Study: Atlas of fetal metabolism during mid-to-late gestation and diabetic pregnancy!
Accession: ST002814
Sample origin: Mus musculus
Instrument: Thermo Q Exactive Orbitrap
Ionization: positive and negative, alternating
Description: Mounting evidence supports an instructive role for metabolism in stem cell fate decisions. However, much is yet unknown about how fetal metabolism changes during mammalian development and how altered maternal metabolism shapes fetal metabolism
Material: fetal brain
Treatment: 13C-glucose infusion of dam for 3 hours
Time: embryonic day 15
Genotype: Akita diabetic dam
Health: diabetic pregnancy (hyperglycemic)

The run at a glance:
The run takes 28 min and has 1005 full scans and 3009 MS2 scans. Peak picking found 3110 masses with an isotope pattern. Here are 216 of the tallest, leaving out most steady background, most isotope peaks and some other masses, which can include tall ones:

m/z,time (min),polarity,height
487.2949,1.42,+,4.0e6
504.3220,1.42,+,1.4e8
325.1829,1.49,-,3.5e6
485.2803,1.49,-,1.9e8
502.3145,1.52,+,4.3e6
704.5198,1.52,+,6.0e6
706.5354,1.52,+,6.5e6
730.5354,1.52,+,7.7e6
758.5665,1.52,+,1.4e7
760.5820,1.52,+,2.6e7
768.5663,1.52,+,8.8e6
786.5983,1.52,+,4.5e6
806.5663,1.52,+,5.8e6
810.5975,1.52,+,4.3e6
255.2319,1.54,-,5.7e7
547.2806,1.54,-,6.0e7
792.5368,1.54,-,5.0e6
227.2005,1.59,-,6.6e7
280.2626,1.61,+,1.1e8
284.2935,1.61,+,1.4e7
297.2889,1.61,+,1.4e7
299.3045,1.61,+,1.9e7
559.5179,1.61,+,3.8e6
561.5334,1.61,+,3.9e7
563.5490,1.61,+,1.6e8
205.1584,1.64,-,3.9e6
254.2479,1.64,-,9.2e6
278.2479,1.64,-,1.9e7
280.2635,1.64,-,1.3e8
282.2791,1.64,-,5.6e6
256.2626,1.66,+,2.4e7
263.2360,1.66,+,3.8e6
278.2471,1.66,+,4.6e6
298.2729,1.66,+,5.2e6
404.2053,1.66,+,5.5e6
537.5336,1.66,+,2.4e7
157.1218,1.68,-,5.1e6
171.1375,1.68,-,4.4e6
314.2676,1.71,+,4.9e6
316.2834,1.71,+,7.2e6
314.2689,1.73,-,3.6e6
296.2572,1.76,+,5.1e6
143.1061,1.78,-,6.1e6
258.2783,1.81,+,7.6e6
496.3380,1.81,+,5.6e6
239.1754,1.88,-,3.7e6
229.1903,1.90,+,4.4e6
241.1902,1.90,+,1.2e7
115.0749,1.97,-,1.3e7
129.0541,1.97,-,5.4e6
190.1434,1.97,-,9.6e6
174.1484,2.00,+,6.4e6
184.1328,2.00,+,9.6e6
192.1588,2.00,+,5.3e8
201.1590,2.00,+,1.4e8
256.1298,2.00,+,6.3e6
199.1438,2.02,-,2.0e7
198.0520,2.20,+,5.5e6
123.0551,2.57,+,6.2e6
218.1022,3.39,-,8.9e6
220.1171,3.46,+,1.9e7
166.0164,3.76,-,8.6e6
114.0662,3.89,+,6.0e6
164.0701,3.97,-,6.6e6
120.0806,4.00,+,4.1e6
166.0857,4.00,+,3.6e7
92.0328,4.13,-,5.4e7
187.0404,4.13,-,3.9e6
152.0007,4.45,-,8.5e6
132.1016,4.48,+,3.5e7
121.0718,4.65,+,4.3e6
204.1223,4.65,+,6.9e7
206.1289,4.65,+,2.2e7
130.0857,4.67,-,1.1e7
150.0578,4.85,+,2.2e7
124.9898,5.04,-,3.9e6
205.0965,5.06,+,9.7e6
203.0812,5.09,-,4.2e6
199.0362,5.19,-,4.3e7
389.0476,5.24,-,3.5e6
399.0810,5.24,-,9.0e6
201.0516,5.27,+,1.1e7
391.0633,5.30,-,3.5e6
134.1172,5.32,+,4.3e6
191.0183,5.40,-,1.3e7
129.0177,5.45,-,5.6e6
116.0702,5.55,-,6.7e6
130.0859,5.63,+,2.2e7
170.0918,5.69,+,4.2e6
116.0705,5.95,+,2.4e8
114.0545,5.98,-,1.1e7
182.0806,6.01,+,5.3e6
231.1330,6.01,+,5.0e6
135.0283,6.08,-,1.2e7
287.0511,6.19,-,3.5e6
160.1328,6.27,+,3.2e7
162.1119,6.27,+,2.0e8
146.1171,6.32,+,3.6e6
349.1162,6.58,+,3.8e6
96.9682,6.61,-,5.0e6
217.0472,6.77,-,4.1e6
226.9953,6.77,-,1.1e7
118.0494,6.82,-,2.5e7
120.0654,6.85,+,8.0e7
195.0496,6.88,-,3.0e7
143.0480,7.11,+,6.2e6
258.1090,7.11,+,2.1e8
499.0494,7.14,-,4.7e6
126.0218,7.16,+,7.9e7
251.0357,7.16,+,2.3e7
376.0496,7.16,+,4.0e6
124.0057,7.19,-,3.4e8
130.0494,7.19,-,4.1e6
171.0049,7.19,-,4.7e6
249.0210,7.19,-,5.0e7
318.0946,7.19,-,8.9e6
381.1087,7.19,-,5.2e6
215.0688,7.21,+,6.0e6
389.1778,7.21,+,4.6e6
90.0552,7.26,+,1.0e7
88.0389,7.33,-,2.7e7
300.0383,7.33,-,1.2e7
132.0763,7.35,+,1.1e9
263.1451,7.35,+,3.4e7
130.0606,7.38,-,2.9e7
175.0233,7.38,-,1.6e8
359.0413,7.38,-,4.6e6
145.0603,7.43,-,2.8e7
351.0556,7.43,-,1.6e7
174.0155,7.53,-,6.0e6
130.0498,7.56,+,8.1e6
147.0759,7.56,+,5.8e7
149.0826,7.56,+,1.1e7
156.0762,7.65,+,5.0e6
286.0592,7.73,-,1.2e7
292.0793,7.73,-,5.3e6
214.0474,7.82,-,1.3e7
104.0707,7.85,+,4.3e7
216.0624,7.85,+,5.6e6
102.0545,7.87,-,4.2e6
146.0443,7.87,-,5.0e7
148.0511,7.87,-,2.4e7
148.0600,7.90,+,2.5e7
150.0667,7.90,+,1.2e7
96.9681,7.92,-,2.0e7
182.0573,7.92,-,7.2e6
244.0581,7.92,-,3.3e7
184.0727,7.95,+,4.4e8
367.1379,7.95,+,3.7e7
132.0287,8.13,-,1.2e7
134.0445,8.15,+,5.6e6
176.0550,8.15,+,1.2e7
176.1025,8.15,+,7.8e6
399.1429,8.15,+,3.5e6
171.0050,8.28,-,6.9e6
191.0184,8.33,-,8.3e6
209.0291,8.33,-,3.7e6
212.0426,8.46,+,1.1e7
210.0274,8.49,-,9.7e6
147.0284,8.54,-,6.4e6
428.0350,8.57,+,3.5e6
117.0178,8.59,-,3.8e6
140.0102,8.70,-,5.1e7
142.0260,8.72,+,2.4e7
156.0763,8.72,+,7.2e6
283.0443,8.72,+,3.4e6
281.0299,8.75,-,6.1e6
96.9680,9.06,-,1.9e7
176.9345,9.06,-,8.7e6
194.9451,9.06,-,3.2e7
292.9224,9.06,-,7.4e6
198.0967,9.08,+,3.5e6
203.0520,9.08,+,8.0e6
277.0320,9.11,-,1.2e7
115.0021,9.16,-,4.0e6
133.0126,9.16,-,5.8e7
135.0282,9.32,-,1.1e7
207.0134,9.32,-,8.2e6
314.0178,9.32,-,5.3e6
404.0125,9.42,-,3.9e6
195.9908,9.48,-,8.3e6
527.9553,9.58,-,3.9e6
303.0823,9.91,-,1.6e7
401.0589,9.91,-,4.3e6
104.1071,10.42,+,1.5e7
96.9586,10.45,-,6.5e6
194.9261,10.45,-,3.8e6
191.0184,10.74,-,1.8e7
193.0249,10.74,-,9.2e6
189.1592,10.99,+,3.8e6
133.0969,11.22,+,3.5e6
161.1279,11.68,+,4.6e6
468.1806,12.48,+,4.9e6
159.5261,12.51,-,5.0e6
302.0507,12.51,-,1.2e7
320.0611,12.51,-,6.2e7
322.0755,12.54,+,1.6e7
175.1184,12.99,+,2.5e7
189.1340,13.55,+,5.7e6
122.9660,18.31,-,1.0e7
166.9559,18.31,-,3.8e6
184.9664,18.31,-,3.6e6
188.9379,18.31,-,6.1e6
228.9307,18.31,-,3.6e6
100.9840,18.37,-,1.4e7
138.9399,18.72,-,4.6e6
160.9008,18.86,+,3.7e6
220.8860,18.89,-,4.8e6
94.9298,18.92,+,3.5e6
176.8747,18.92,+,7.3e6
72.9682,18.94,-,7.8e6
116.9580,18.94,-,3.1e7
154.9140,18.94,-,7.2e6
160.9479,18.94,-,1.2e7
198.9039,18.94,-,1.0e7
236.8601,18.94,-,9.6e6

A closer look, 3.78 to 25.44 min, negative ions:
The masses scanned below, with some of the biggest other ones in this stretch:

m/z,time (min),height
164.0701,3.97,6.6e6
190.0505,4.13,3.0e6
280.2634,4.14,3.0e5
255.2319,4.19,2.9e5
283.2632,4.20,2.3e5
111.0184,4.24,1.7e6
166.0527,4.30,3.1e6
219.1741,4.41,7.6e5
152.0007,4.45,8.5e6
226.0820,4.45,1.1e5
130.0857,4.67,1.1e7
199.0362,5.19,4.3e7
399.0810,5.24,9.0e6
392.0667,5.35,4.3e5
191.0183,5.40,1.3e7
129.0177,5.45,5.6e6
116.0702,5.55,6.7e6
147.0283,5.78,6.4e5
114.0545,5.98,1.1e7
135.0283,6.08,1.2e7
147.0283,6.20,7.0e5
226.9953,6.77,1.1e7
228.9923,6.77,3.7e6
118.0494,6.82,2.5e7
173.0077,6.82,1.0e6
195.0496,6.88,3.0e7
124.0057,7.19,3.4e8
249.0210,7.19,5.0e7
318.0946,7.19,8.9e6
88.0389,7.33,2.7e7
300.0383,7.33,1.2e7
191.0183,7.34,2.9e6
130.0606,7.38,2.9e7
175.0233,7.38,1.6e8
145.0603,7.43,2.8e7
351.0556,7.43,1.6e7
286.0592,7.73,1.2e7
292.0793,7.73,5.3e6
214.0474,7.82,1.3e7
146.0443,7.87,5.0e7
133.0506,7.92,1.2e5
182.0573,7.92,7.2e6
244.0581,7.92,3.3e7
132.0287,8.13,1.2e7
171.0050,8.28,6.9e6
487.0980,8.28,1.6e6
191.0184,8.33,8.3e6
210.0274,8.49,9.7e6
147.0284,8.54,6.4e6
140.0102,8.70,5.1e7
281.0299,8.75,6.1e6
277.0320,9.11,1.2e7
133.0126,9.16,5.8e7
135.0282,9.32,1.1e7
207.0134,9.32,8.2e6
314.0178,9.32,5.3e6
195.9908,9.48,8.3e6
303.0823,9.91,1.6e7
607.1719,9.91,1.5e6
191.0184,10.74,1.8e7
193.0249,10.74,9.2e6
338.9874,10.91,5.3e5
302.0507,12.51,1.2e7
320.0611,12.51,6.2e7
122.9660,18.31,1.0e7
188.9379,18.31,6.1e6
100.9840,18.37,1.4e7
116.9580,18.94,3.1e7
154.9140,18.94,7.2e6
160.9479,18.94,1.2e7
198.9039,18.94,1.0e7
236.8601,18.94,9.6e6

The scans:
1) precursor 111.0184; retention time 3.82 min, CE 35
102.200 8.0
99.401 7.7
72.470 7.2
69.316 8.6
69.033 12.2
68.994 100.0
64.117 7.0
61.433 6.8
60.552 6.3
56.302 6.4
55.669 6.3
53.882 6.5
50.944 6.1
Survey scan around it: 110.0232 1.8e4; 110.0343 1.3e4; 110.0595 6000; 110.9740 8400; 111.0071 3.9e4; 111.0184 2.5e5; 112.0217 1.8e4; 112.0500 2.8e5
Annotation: Likely inorganic or metal-containing ion. This scan alone may not settle the call. Estimated probability 0.78.

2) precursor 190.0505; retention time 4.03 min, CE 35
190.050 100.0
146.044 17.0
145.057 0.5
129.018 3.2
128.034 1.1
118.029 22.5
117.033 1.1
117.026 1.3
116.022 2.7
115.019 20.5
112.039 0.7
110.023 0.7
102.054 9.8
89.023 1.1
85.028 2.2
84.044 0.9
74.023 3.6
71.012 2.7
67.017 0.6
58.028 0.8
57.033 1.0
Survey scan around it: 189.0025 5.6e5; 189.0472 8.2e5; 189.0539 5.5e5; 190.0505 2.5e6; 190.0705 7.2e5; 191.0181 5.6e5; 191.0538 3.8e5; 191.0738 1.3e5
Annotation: Ion formula probably C10H8NO3-. Estimated probability 0.73.
Peaks:
  m/z 118.029 C7H4NO-
  m/z 190.050 precursor

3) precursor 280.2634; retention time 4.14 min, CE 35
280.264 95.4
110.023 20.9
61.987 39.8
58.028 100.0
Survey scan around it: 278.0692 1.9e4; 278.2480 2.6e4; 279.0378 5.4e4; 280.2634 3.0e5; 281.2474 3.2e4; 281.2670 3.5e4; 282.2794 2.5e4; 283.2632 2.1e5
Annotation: Ion formula C18H34NO-; adduct and structure open. This scan alone may not settle the call.

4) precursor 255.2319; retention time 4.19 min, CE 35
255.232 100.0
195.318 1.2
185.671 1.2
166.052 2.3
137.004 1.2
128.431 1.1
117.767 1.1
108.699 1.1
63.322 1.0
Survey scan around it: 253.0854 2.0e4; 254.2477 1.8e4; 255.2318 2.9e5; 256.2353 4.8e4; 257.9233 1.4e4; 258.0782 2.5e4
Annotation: Ion formula probably C16H31O2-. This scan alone may not settle the call.

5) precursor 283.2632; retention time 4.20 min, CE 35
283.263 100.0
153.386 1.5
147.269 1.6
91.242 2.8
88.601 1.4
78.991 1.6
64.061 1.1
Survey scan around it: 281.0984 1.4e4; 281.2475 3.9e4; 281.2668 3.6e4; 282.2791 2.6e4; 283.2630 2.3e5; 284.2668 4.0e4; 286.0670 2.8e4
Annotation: Ion formula probably C18H35O2-. This scan alone may not settle the call.

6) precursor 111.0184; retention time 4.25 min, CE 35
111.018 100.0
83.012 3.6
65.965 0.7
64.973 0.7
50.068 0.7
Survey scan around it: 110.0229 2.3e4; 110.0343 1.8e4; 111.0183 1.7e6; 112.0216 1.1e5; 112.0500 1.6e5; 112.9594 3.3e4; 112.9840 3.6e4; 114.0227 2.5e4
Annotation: Likely inorganic or metal-containing ion. This scan alone may not settle the call. Estimated probability 0.78.

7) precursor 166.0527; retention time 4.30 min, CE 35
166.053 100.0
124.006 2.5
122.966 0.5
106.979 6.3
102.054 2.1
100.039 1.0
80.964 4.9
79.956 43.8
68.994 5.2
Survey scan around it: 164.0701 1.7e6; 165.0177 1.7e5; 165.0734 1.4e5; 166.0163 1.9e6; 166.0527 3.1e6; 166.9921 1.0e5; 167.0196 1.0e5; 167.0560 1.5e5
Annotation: Likely inorganic or metal-containing ion. This scan alone may not settle the call. Estimated probability 0.78.

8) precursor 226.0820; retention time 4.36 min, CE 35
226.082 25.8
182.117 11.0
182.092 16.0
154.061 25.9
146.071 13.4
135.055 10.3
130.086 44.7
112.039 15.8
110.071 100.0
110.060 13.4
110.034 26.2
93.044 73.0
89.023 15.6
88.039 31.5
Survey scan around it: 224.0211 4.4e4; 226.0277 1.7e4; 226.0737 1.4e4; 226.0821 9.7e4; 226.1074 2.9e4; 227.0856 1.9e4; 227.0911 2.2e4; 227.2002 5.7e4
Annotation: C9H12N3O4-; most likely C9H13N3O4 as [M-H]-. No structure assigned.

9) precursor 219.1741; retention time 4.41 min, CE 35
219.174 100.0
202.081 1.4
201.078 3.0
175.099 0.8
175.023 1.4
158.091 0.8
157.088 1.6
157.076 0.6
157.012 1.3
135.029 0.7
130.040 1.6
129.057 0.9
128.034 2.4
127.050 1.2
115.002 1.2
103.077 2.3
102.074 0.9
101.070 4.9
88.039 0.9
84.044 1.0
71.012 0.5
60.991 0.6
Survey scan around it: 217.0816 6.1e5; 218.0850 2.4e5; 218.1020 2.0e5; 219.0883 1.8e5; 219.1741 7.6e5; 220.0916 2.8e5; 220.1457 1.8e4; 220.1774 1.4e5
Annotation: Ion formula probably C15H23O-. This scan alone may not settle the call.

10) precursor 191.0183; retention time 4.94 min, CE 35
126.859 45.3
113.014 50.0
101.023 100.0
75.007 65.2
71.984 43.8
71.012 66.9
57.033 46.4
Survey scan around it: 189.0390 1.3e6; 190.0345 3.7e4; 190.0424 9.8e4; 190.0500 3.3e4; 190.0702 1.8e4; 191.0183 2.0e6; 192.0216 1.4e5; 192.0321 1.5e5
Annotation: C6H7O7-; most likely C6H8O7 as [M-H]-. No structure assigned.

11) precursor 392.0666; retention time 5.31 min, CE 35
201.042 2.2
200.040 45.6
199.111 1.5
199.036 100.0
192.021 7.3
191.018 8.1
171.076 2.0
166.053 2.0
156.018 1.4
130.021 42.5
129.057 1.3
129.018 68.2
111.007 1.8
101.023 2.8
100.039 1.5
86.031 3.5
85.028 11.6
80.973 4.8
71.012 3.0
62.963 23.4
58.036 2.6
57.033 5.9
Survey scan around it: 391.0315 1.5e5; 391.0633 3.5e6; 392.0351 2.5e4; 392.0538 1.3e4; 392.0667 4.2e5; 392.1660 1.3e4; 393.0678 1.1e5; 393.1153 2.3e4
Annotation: Level 4: C18H14F3N3O2S | [M-H]-.
Peaks:
  m/z 191.018 C10H7O2S-

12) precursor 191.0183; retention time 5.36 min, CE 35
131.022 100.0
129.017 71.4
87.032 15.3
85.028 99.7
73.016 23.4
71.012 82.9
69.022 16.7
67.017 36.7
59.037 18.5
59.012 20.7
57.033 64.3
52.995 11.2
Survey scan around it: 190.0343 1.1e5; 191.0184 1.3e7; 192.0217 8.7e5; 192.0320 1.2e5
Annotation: Ion formula probably C6H7O7-. This scan alone may not settle the call. Much of the strong signal is not assigned to this ion.

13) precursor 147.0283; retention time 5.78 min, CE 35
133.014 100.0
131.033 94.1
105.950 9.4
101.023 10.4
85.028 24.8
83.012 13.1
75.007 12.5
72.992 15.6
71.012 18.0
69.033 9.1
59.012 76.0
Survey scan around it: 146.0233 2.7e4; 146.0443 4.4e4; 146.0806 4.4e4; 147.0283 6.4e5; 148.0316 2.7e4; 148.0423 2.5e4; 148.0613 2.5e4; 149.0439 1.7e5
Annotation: Losses from the precursor: CH2O2 to 101.023, CH2O2 + H2O to 83.012. Formula: undetermined. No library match.

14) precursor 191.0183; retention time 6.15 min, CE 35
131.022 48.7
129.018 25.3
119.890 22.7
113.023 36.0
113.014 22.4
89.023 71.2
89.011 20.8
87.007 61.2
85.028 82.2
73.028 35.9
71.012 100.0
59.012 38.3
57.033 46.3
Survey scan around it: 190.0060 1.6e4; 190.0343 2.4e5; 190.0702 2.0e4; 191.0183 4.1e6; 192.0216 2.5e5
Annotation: Ion formula probably C6H7O7-. This scan alone may not settle the call. Much of the strong signal is not assigned to this ion.

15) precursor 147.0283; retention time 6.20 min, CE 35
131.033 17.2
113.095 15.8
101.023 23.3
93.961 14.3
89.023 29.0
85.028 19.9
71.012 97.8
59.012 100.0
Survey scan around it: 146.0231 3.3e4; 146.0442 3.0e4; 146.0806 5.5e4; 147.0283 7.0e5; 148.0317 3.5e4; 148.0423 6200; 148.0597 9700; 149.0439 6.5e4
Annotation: Ion formula probably C5H7O5-. Much of the strong signal is not assigned to this ion.

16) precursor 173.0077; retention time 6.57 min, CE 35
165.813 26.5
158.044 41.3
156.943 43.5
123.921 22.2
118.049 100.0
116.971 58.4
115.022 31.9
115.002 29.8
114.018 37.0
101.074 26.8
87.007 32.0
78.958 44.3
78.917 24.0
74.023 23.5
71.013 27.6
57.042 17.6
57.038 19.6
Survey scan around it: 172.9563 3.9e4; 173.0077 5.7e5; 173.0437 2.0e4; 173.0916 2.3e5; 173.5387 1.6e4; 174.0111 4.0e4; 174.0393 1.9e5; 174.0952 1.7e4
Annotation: Ion formula C6H5O6-; adduct and structure open. This scan alone may not settle the call. Much of the strong signal is not assigned to this ion.

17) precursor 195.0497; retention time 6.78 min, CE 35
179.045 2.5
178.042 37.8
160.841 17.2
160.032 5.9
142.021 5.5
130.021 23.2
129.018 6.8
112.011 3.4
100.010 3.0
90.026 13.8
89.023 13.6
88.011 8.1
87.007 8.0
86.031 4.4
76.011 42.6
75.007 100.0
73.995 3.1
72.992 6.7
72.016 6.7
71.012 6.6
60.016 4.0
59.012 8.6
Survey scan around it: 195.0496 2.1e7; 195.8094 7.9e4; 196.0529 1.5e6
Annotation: Ion formula C6H11O7-; adduct and structure open. This scan alone may not settle the call. Much of the strong signal is not assigned to this ion.

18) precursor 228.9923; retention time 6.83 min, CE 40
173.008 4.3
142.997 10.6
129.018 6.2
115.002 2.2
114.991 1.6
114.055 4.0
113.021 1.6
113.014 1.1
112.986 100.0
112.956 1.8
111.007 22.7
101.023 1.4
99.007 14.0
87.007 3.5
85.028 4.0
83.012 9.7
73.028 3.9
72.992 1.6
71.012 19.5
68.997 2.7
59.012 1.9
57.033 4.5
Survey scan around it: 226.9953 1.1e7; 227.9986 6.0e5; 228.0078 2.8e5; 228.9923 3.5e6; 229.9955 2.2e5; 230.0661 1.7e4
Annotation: Probably not a sample metabolite as such: magnesium adduct ion, MgC9H5N2O2S-. Estimated probability 0.52.

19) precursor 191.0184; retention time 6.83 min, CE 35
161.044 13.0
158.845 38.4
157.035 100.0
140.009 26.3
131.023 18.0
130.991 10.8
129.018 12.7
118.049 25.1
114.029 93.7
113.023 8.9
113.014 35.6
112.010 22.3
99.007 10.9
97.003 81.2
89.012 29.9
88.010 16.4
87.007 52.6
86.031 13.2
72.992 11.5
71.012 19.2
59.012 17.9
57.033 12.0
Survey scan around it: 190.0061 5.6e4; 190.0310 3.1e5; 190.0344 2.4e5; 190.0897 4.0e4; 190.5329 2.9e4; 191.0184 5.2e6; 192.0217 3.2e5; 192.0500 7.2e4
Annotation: Ion formula C6H7O7-; adduct and structure open. This scan alone may not settle the call. Much of the strong signal is not assigned to this ion.

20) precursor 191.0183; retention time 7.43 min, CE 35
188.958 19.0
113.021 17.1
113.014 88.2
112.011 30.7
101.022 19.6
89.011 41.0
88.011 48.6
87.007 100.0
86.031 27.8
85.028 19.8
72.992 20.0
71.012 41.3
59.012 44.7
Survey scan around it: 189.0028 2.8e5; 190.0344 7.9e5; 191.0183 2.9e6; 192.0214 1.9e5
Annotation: Ion formula probably C6H7O7-. Much of the strong signal is not assigned to this ion.

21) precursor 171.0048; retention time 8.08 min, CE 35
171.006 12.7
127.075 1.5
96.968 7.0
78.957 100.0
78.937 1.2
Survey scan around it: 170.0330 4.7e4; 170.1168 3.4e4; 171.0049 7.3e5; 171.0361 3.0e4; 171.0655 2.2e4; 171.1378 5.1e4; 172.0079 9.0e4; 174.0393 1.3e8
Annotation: C3H8O6P-; most likely C3H9O6P as [M-H]-. No structure assigned. Much of the strong signal is not assigned to this ion.

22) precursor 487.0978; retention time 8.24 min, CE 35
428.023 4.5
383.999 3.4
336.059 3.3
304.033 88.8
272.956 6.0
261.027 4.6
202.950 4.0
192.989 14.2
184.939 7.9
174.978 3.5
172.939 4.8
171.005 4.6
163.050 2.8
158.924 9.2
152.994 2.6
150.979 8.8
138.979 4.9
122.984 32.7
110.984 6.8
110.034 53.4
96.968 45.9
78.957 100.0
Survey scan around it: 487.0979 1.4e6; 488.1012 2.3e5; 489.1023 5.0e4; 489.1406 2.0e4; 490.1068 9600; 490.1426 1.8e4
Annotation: Neutral formula C14H26N4O11P2 ([M-H]-); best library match Citicoline, SMILES C[N+](C)(C)CCOP(=O)([O-])OP(=O)(O)OCC1OC(n2ccc(N)nc2=O)C(O)C1O. Regioisomers cannot be ruled out by MS2.
Peaks:
  m/z 192.989 C3H4N3O5P-•
  m/z 272.956 C5H7O9P2-
  m/z 336.059 C10H15N3O8P-
  m/z 383.999 C9H12N3O10P2-

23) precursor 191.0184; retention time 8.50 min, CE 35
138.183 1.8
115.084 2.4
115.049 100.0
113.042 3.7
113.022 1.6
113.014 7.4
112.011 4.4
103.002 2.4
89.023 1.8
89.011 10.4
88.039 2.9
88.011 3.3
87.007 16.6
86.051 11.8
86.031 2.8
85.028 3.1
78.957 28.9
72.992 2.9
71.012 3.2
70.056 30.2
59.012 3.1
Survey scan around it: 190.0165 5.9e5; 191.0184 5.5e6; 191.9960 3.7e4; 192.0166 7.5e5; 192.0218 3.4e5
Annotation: Ion formula probably C6H7O7-. This ion alone may not settle the call. Much of the strong signal is not assigned to this ion.

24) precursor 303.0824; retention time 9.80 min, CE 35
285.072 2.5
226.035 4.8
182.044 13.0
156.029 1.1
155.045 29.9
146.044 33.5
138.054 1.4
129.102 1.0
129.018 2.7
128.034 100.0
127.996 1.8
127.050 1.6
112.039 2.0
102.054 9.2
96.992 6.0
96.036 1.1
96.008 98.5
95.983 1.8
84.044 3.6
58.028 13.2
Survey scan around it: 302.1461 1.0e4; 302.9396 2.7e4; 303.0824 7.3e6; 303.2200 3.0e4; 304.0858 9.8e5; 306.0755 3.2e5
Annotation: [M-H]- of C11H16N2O8; probably spaglumic acid, CC(=O)NC(CC(=O)O)C(=O)NC(CCC(=O)O)C(=O)O or a near isomer.

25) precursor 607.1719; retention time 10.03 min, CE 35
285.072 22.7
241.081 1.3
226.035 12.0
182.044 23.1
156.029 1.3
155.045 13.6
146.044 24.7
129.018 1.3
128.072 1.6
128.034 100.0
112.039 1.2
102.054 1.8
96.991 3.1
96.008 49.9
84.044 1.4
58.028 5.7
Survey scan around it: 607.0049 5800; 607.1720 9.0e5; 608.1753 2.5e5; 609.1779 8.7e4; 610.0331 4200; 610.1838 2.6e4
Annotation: This mass peaks at the same time as that of scan 24, and the two masses fit one molecule, C11H16N2O8, as [M-H]- there and [2M-H]- here. So this ion is probably C22H31N4O16-.
Peaks:
  m/z 182.044 C6H6N4O3-•
  m/z 285.072 C11H13N2O7-

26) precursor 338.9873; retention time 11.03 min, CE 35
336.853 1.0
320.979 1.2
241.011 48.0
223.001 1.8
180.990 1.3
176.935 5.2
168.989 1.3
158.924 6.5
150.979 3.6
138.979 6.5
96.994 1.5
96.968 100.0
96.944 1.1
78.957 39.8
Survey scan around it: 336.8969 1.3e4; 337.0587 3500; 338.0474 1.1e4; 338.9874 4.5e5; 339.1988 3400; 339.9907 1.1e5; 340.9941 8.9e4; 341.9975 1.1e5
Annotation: Level 2: Fosfructose | C6H14O12P2 | [M-H]- | O=P(O)(O)OCC1OC(O)(COP(=O)(O)O)C(O)C1O Could also be Fructose 1,6-biphosphate (O=C(C(O)COP(=O)(O)O)C(O)C(O)COP(=O)(O)O). Class: Organic oxygen compounds / Organooxygen compounds.
Peaks:
  m/z 241.011 C6H10O8P-

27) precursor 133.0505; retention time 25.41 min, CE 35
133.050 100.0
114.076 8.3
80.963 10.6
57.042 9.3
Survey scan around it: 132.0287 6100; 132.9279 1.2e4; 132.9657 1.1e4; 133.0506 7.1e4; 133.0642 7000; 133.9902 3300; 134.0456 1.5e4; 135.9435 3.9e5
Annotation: Ion formula probably C5H9O4-.

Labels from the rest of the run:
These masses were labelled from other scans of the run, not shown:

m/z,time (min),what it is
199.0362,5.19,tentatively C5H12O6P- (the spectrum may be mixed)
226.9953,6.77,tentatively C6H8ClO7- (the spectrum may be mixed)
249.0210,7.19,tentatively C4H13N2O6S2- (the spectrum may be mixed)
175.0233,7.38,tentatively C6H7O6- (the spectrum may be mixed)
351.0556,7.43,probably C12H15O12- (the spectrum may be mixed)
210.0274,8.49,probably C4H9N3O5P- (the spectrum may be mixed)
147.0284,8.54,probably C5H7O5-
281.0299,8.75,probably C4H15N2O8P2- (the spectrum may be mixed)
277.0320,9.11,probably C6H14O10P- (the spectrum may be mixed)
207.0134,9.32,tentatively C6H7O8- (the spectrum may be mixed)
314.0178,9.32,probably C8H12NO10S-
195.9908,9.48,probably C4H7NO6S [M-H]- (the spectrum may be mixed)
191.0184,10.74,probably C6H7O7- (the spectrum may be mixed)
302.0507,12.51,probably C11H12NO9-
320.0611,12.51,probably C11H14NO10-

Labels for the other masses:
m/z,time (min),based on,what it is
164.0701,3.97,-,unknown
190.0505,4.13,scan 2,tentatively C10H8NO3-
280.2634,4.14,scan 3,probably C18H34NO-
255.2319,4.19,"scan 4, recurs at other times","tentatively C16H31O2- (perhaps background, or a peak's tail)"
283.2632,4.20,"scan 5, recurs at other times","tentatively C18H35O2- (perhaps background, or a peak's tail)"
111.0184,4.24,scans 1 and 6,probably an inorganic or metal-containing ion
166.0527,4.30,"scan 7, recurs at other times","probably an inorganic or metal-containing ion (perhaps background, or a peak's tail)"
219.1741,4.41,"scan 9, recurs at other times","tentatively C15H23O- (perhaps background, or a peak's tail)"
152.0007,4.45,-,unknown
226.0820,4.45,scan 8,probably C9H13N3O4 [M-H]-
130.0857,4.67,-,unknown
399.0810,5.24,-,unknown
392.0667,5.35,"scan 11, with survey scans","probably an isotope peak of 391.0633, and not the ion that its scan alone suggests"
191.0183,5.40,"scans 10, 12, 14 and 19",probably C6H8O7 [M-H]-
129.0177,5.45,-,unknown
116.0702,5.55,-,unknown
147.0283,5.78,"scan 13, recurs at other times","unknown (perhaps background, or a peak's tail)"
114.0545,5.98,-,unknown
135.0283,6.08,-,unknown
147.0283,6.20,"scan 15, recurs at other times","tentatively C5H7O5- (the spectrum may be mixed) (perhaps background, or a peak's tail)"
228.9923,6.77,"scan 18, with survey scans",probably an isotope peak of 226.9953
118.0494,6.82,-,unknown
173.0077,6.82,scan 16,probably C6H5O6- (the spectrum may be mixed)
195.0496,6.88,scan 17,probably C6H11O7- (the spectrum may be mixed)
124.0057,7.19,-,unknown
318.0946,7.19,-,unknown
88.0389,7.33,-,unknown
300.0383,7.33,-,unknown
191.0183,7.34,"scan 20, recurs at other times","tentatively C6H7O7- (the spectrum may be mixed) (perhaps background, or a peak's tail)"
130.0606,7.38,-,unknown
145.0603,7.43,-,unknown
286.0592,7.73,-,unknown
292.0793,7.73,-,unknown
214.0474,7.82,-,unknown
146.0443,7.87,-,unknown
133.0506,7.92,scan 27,tentatively C5H9O4-
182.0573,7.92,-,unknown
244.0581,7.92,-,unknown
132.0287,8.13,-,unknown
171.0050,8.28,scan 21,probably C3H9O6P [M-H]- (the spectrum may be mixed)
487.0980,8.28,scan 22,"putatively Citicoline, C14H26N4O11P2 [M-H]-"
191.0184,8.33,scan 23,tentatively C6H7O7- (the spectrum may be mixed)
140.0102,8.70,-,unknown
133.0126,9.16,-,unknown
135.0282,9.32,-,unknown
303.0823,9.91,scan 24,"likely spaglumic acid or an isomer, C11H16N2O8 [M-H]-"
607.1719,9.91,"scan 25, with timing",probably [2M-H]- of the molecule that gives 303.0823 (likely spaglumic acid or an isomer)
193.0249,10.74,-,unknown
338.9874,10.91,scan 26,"putatively Fosfructose or an isomer, C6H14O12P2 [M-H]-"
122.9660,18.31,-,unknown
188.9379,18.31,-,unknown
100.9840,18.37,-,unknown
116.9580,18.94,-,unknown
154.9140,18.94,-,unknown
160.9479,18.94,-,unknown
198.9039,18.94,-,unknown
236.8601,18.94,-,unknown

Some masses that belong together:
- At 9.91 min, 2 masses probably come from one molecule, likely spaglumic acid or an isomer (C11H16N2O8): 303.0823 [M-H]- and 607.1719 [2M-H]-.